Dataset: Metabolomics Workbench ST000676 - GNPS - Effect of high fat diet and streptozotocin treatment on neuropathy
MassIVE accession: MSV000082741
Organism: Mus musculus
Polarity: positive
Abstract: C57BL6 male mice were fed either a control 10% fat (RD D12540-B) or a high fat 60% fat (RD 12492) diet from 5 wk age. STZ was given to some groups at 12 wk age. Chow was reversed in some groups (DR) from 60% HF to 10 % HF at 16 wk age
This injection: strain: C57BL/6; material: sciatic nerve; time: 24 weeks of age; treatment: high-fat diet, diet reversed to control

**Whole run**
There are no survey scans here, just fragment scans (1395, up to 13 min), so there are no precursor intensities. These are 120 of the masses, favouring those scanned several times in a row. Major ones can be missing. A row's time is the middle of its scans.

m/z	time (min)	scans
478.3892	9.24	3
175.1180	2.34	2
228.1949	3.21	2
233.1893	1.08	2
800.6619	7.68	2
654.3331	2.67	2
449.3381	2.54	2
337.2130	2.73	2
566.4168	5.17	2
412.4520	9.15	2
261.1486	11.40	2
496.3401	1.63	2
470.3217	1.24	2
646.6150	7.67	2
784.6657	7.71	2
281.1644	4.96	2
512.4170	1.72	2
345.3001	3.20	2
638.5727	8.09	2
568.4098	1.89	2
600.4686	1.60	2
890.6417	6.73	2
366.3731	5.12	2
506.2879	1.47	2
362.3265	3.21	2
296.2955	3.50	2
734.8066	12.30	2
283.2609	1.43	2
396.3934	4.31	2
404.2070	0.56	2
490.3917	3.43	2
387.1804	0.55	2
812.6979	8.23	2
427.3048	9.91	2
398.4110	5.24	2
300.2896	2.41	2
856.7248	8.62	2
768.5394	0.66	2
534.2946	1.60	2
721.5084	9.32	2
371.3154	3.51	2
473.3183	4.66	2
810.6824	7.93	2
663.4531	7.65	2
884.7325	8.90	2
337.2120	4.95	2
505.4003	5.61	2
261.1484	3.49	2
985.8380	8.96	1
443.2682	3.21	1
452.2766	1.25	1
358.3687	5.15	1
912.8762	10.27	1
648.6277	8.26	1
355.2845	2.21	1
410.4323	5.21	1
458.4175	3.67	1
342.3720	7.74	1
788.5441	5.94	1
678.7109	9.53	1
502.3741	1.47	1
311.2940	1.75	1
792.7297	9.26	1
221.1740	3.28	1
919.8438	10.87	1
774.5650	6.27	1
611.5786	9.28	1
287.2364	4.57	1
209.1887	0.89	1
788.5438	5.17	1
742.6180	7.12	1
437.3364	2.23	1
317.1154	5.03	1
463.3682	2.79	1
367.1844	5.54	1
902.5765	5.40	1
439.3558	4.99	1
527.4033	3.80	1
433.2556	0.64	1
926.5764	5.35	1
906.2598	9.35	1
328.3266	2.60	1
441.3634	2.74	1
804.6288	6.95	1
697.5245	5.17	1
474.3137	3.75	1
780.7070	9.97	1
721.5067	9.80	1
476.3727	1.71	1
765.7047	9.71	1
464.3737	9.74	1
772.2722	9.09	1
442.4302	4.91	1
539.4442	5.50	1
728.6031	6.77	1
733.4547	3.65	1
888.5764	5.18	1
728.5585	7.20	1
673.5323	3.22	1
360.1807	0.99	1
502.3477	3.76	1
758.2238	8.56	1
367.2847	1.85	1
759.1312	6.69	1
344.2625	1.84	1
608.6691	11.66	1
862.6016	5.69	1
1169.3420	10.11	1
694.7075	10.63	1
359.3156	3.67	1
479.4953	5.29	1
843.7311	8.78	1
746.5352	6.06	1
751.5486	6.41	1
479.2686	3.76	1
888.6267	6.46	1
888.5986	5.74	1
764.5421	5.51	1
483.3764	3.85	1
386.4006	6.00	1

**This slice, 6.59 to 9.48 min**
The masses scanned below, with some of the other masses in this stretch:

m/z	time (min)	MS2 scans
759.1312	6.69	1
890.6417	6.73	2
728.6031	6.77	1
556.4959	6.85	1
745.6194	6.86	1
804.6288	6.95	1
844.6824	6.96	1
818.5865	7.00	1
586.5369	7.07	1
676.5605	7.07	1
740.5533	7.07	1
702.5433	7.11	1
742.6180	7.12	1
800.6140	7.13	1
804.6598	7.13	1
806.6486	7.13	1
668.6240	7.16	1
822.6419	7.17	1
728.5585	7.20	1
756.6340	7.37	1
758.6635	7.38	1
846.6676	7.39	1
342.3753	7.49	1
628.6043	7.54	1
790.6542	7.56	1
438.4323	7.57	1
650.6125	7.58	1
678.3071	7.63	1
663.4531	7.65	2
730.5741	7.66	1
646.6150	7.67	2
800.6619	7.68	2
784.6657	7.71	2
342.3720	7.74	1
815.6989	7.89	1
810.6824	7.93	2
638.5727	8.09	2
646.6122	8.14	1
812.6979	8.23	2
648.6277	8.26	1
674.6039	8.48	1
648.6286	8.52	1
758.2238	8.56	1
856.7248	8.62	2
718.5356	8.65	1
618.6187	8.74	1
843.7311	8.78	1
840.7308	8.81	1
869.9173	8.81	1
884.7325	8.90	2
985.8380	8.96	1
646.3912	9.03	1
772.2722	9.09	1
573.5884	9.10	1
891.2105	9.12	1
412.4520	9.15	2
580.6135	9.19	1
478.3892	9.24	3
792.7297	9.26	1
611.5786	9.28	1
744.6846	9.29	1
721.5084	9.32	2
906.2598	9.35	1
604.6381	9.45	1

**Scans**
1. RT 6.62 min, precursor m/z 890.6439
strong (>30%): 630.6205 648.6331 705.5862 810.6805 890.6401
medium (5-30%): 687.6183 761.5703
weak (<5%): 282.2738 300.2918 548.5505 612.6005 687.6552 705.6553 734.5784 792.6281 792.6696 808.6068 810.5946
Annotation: [M+H]+ of SHexCer 42:2;O2, C48H91NO11S.
Peak formulas, by exact mass: 630.6205 = C42H80NO2+ | 648.6331 = C42H82NO3+ | 761.5703 = C46H81O6S+ | 792.6696 = C48H90NO7+ loss of H2O4S | 810.6805 = C48H92NO8+ loss of SO3 | 890.6401 = precursor

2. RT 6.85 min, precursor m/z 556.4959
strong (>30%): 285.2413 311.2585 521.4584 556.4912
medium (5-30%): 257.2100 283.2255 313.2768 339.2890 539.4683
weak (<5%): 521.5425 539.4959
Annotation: Lipid: DG 14:0_16:1 (C33H62O5, [M+NH4]+). Double-bond positions are not determined.
Peak formulas, by exact mass: 257.2100 = C15H29O3+ | 283.2255 = C17H31O3+ | 285.2413 = C17H33O3+ | 311.2585 = C19H35O3+ | 339.2890 = C21H39O3+ | 521.4584 = C33H61O4+ loss of H2O + NH3 | 539.4683 = C33H63O5+ loss of NH3 | 556.4912 = precursor

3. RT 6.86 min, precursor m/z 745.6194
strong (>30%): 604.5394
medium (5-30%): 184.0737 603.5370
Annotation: C42H86N2O6P+; most likely C42H85N2O6P as [M+H]+. No structure assigned. Class: Sphingolipids.
Peak formulas, by exact mass: 184.0737 = C5H15NO4P+ | 604.5394 = C35H75NO4P+ loss of C7H11NO2

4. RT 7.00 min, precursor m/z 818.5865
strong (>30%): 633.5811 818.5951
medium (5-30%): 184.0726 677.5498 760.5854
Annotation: C44H85NO10P+; most likely C44H84NO10P as [M+H]+. No structure assigned. Class: Glycerophospholipids.
Peak formulas, by exact mass: 184.0726 = C5H15NO4P+ | 633.5811 = C41H77O4+ loss of C3H8NO6P | 677.5498 = C38H78O7P+ loss of C6H7NO3 | 760.5854 = C42H83NO8P+ loss of C2H2O2 | 818.5951 = precursor

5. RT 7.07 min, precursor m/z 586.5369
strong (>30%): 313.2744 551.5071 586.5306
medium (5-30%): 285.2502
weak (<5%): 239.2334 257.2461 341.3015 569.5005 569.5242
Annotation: Best ion formula, uncertain: C35H72NO5+. This ion alone may not settle the call.

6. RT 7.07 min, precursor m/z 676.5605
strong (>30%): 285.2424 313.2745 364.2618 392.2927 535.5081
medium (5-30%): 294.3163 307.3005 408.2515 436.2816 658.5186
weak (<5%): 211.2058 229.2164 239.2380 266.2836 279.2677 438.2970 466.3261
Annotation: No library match. Ranked ion formulas (unconfirmed): C38H79NO6P+ 0.12.

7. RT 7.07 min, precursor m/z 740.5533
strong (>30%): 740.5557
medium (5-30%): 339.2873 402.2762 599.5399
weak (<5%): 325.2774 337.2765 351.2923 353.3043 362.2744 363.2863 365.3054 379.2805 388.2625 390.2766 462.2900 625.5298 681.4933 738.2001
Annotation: Best ion formula, uncertain: C42H79NO7P+.
Peak formulas, by exact mass: 339.2873 = C21H39O3+ | 353.3043 = C22H41O3+ | 365.3054 = C23H41O3+ | 599.5399 = C40H71O3+ loss of C2H8NO4P | 625.5298 = C38H74O4P+ loss of C4H5NO3 | 740.5557 = precursor

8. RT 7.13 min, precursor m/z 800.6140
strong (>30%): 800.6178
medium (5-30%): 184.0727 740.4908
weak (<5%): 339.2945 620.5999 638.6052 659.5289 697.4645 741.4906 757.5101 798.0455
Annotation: The ion is C45H87NO8P+. Class: Glycerophospholipids.
Peak formulas, by exact mass: 184.0727 = C5H15NO4P+ | 620.5999 = C40H78NO3+ loss of C5H9O5P | 638.6052 = C40H80NO4+ loss of C5H7O4P | 800.6178 = precursor

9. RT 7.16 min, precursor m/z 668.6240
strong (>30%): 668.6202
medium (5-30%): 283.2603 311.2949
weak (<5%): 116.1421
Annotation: Best ion formula, uncertain: C41H82NO5+. A better scan would help confirm this.
Peak formulas, by exact mass: 311.2949 = C20H39O2+ | 668.6202 = precursor

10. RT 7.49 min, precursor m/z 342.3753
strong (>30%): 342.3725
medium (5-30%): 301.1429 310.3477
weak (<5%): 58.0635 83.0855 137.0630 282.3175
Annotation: Best ion formula, uncertain: C22H48NO+.

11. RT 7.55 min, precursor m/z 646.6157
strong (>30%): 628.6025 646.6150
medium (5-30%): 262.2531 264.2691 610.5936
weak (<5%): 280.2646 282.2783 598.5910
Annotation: C42H80NO3+; most likely C42H79NO3 as [M+H]+. No structure assigned. Class: Sphingolipids.
Peak formulas, by exact mass: 262.2531 = C18H32N+ | 264.2691 = C18H34N+ | 610.5936 = C42H76NO+ loss of 2 H2O | 628.6025 = C42H78NO2+ loss of H2O | 646.6150 = precursor

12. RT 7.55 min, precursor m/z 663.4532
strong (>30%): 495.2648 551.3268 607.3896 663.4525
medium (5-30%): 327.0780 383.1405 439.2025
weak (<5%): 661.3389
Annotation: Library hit: Tris(2,4-di-tert-butylphenyl)phosphate; C42H63O4P; [M+H]+; CC(C)(C)c1ccc(OP(=O)(Oc2ccc(C(C)(C)C)cc2C(C)(C)C)Oc2ccc(C(C)(C)C)cc2C(C)(C)C)c(C(C)(C)C)c1. Class: Organic acids and derivatives > Organic phosphoric acids and derivatives.
Peak formulas, by exact mass: 383.1405 = C22H24O4P+ | 439.2025 = C26H32O4P+ | 495.2648 = C30H40O4P+ loss of C12H24 | 551.3268 = C34H48O4P+ loss of C8H16 | 607.3896 = C38H56O4P+ loss of C4H8 | 663.4525 = precursor

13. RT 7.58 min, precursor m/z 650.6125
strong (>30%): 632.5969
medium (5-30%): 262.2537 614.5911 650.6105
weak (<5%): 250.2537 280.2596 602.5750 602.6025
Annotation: C41H80NO4+; most likely C41H79NO4 as [M+H]+. No structure assigned.
Peak formulas, by exact mass: 250.2537 = C17H32N+ | 262.2537 = C18H32N+ | 632.5969 = C41H78NO3+ loss of H2O | 650.6105 = precursor

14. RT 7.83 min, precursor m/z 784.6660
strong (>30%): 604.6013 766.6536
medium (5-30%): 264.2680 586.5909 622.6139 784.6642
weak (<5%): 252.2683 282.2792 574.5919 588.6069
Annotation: C46H90NO8+; most likely C46H89NO8 as [M+H]+. No structure assigned. Class: Sphingolipids.
Peak formulas, by exact mass: 264.2680 = C18H34N+ | 282.2792 = C18H36NO+ | 574.5919 = C39H76NO+ | 586.5909 = C40H76NO+ loss of C6H14O7 | 588.6069 = C40H78NO+ loss of C6H12O7 | 604.6013 = C40H78NO2+ loss of C6H12O6 | 622.6139 = C40H80NO3+ loss of C6H10O5 | 766.6536 = C46H88NO7+ loss of H2O | 784.6642 = precursor

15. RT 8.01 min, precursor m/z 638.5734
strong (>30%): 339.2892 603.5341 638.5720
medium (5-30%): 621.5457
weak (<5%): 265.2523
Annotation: Fragments are those of a diacylglycerol. Mass fits DG 18:1_18:1, C39H72O5, as [M+NH4]+.
Peak formulas, by exact mass: 339.2892 = C21H39O3+ | 603.5341 = C39H71O4+ loss of H2O + NH3 | 621.5457 = C39H73O5+ loss of NH3 | 638.5720 = precursor

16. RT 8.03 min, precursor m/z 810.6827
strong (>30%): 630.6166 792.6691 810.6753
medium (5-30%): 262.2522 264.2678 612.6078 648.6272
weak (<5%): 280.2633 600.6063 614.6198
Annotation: The ion is C48H92NO8+. Class: Sphingolipids.
Peak formulas, by exact mass: 262.2522 = C18H32N+ | 264.2678 = C18H34N+ | 612.6078 = C42H78NO+ loss of C6H14O7 | 630.6166 = C42H80NO2+ loss of C6H12O6 | 648.6272 = C42H82NO3+ loss of C6H10O5 | 792.6691 = C48H90NO7+ loss of H2O | 810.6753 = precursor

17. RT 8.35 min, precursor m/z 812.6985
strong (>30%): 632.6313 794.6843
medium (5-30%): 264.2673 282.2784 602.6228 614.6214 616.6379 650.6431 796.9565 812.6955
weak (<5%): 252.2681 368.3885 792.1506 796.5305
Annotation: The ion is C48H94NO8+. Class: Sphingolipids.
Peak formulas, by exact mass: 252.2681 = C17H34N+ | 264.2673 = C18H34N+ | 282.2784 = C18H36NO+ | 602.6228 = C41H80NO+ | 614.6214 = C42H80NO+ loss of C6H14O7 | 616.6379 = C42H82NO+ loss of C6H12O7 | 632.6313 = C42H82NO2+ loss of C6H12O6 | 650.6431 = C42H84NO3+ loss of C6H10O5 | 794.6843 = C48H92NO7+ loss of H2O | 812.6955 = precursor

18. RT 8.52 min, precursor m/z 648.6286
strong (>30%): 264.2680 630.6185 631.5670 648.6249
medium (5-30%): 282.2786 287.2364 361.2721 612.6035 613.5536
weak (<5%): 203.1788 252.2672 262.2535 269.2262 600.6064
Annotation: Level 3: Cer 18:1;O2/24:1 | C42H81NO3 | [M+H]+. Double-bond positions are not determined.
Peak formulas, by exact mass: 264.2680 = C18H34N+ | 269.2262 = C20H29+ | 282.2786 = C18H36NO+ | 287.2364 = C20H31O+ | 612.6035 = C42H78NO+ loss of 2 H2O | 630.6185 = C42H80NO2+ loss of H2O | 648.6249 = precursor

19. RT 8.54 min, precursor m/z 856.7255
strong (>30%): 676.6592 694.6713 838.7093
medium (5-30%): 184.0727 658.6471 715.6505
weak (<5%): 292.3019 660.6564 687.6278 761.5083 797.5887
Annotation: [M+H-H2O]+ of HexCer 44:0;O4, C50H99NO10.
Peak formulas, by exact mass: 658.6471 = C44H84NO2+ loss of C6H14O7 | 676.6592 = C44H86NO3+ loss of C6H12O6 | 694.6713 = C44H88NO4+ loss of C6H10O5 | 838.7093 = C50H96NO8+ loss of H2O

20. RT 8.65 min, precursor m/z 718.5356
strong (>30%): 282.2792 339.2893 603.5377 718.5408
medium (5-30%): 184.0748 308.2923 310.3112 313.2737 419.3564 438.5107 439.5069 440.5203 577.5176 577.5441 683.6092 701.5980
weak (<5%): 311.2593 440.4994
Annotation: The ion is C39H77NO8P+. Class: Glycerophospholipids.
Peak formulas, by exact mass: 184.0748 = C12H10NO+ | 282.2792 = C18H36NO+ | 310.3112 = C20H40NO+ | 311.2593 = C19H35O3+ | 313.2737 = C19H37O3+ | 339.2893 = C21H39O3+ | 577.5176 = C37H69O4+ loss of C2H8NO4P | 718.5408 = precursor

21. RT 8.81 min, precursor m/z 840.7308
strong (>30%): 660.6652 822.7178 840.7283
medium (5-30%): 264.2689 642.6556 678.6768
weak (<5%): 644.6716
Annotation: C50H98NO8+; most likely C50H97NO8 as [M+H]+. No structure assigned. Class: Sphingolipids.
Peak formulas, by exact mass: 264.2689 = C18H34N+ | 642.6556 = C44H84NO+ loss of C6H14O7 | 660.6652 = C44H86NO2+ loss of C6H12O6 | 678.6768 = C44H88NO3+ loss of C6H10O5 | 822.7178 = C50H96NO7+ loss of H2O | 840.7283 = precursor

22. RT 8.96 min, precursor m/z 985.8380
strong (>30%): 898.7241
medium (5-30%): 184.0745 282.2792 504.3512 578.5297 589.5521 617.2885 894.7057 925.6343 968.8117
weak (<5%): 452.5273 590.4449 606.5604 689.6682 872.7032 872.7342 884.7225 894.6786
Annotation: Best ion formula, uncertain: C57H113N2O10+.

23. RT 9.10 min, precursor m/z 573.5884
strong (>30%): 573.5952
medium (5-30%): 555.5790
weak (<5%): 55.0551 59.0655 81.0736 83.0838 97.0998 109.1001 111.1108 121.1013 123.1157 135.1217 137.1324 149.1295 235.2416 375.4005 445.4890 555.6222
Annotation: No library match. Formula: undetermined. Losses from the precursor: H2O to 555.5790. Small ions: 137.1324 C10H17+, 121.1013 C9H13+, 55.0551 C4H7+.

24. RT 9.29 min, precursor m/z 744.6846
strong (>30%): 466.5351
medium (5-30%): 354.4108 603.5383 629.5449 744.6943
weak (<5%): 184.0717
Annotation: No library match. Ranked ion formulas (unconfirmed): C48H90NO4+ 0.63. Under C48H90NO4+: fragment formulas: 603.5383 C39H71O4+, 466.5351 C32H68N+, 354.4108 C24H52N+.

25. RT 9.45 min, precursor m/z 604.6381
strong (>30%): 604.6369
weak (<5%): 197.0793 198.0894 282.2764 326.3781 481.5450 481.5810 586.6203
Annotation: Best ion formula, uncertain: C41H82NO+.

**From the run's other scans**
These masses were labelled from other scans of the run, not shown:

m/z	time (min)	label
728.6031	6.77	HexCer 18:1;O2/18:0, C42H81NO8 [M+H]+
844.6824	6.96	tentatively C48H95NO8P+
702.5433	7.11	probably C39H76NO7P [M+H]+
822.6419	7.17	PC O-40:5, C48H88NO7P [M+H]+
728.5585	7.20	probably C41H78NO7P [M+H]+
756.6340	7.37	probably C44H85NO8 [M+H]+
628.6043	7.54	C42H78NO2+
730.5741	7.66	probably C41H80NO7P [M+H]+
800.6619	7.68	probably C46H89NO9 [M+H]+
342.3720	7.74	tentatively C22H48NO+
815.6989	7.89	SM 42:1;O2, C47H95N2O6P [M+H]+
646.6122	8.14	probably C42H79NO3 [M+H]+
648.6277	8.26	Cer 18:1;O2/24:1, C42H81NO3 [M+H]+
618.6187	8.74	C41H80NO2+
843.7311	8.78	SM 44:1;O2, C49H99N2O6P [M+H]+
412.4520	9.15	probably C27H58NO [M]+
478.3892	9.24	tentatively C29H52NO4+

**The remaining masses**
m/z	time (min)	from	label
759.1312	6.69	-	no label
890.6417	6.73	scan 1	SHexCer 42:2;O2, C48H91NO11S [M+H]+
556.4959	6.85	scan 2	DG 14:0_16:1, C33H62O5 [M+NH4]+
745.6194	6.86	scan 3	probably C42H85N2O6P [M+H]+
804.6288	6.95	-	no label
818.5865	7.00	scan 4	probably C44H84NO10P [M+H]+
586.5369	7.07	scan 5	tentatively C35H72NO5+
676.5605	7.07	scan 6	no label
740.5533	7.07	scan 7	tentatively C42H79NO7P+
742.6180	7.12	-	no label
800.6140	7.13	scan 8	C45H87NO8P+
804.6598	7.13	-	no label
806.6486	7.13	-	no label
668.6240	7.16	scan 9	tentatively C41H82NO5+
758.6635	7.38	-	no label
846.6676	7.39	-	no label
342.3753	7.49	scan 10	tentatively C22H48NO+
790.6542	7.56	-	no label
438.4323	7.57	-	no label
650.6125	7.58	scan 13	probably C41H79NO4 [M+H]+
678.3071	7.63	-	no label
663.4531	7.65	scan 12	putatively Tris(2,4-di-tert-butylphenyl)phosphate, C42H63O4P [M+H]+, usually a lab contaminant
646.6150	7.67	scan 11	probably C42H79NO3 [M+H]+
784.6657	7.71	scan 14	probably C46H89NO8 [M+H]+
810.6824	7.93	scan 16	C48H92NO8+
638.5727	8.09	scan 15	DG 18:1_18:1, C39H72O5 [M+NH4]+
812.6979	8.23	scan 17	C48H94NO8+
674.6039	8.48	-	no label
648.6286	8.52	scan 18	Cer 18:1;O2/24:1, C42H81NO3 [M+H]+
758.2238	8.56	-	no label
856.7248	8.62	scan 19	HexCer 44:0;O4, C50H99NO10 [M+H-H2O]+
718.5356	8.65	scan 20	C39H77NO8P+
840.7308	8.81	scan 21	probably C50H97NO8 [M+H]+
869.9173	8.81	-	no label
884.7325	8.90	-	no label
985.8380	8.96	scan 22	tentatively C57H113N2O10+
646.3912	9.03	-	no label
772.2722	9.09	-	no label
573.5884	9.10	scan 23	no label
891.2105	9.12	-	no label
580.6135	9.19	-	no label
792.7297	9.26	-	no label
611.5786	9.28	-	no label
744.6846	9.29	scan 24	no label
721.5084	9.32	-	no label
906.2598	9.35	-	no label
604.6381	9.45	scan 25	tentatively C41H82NO+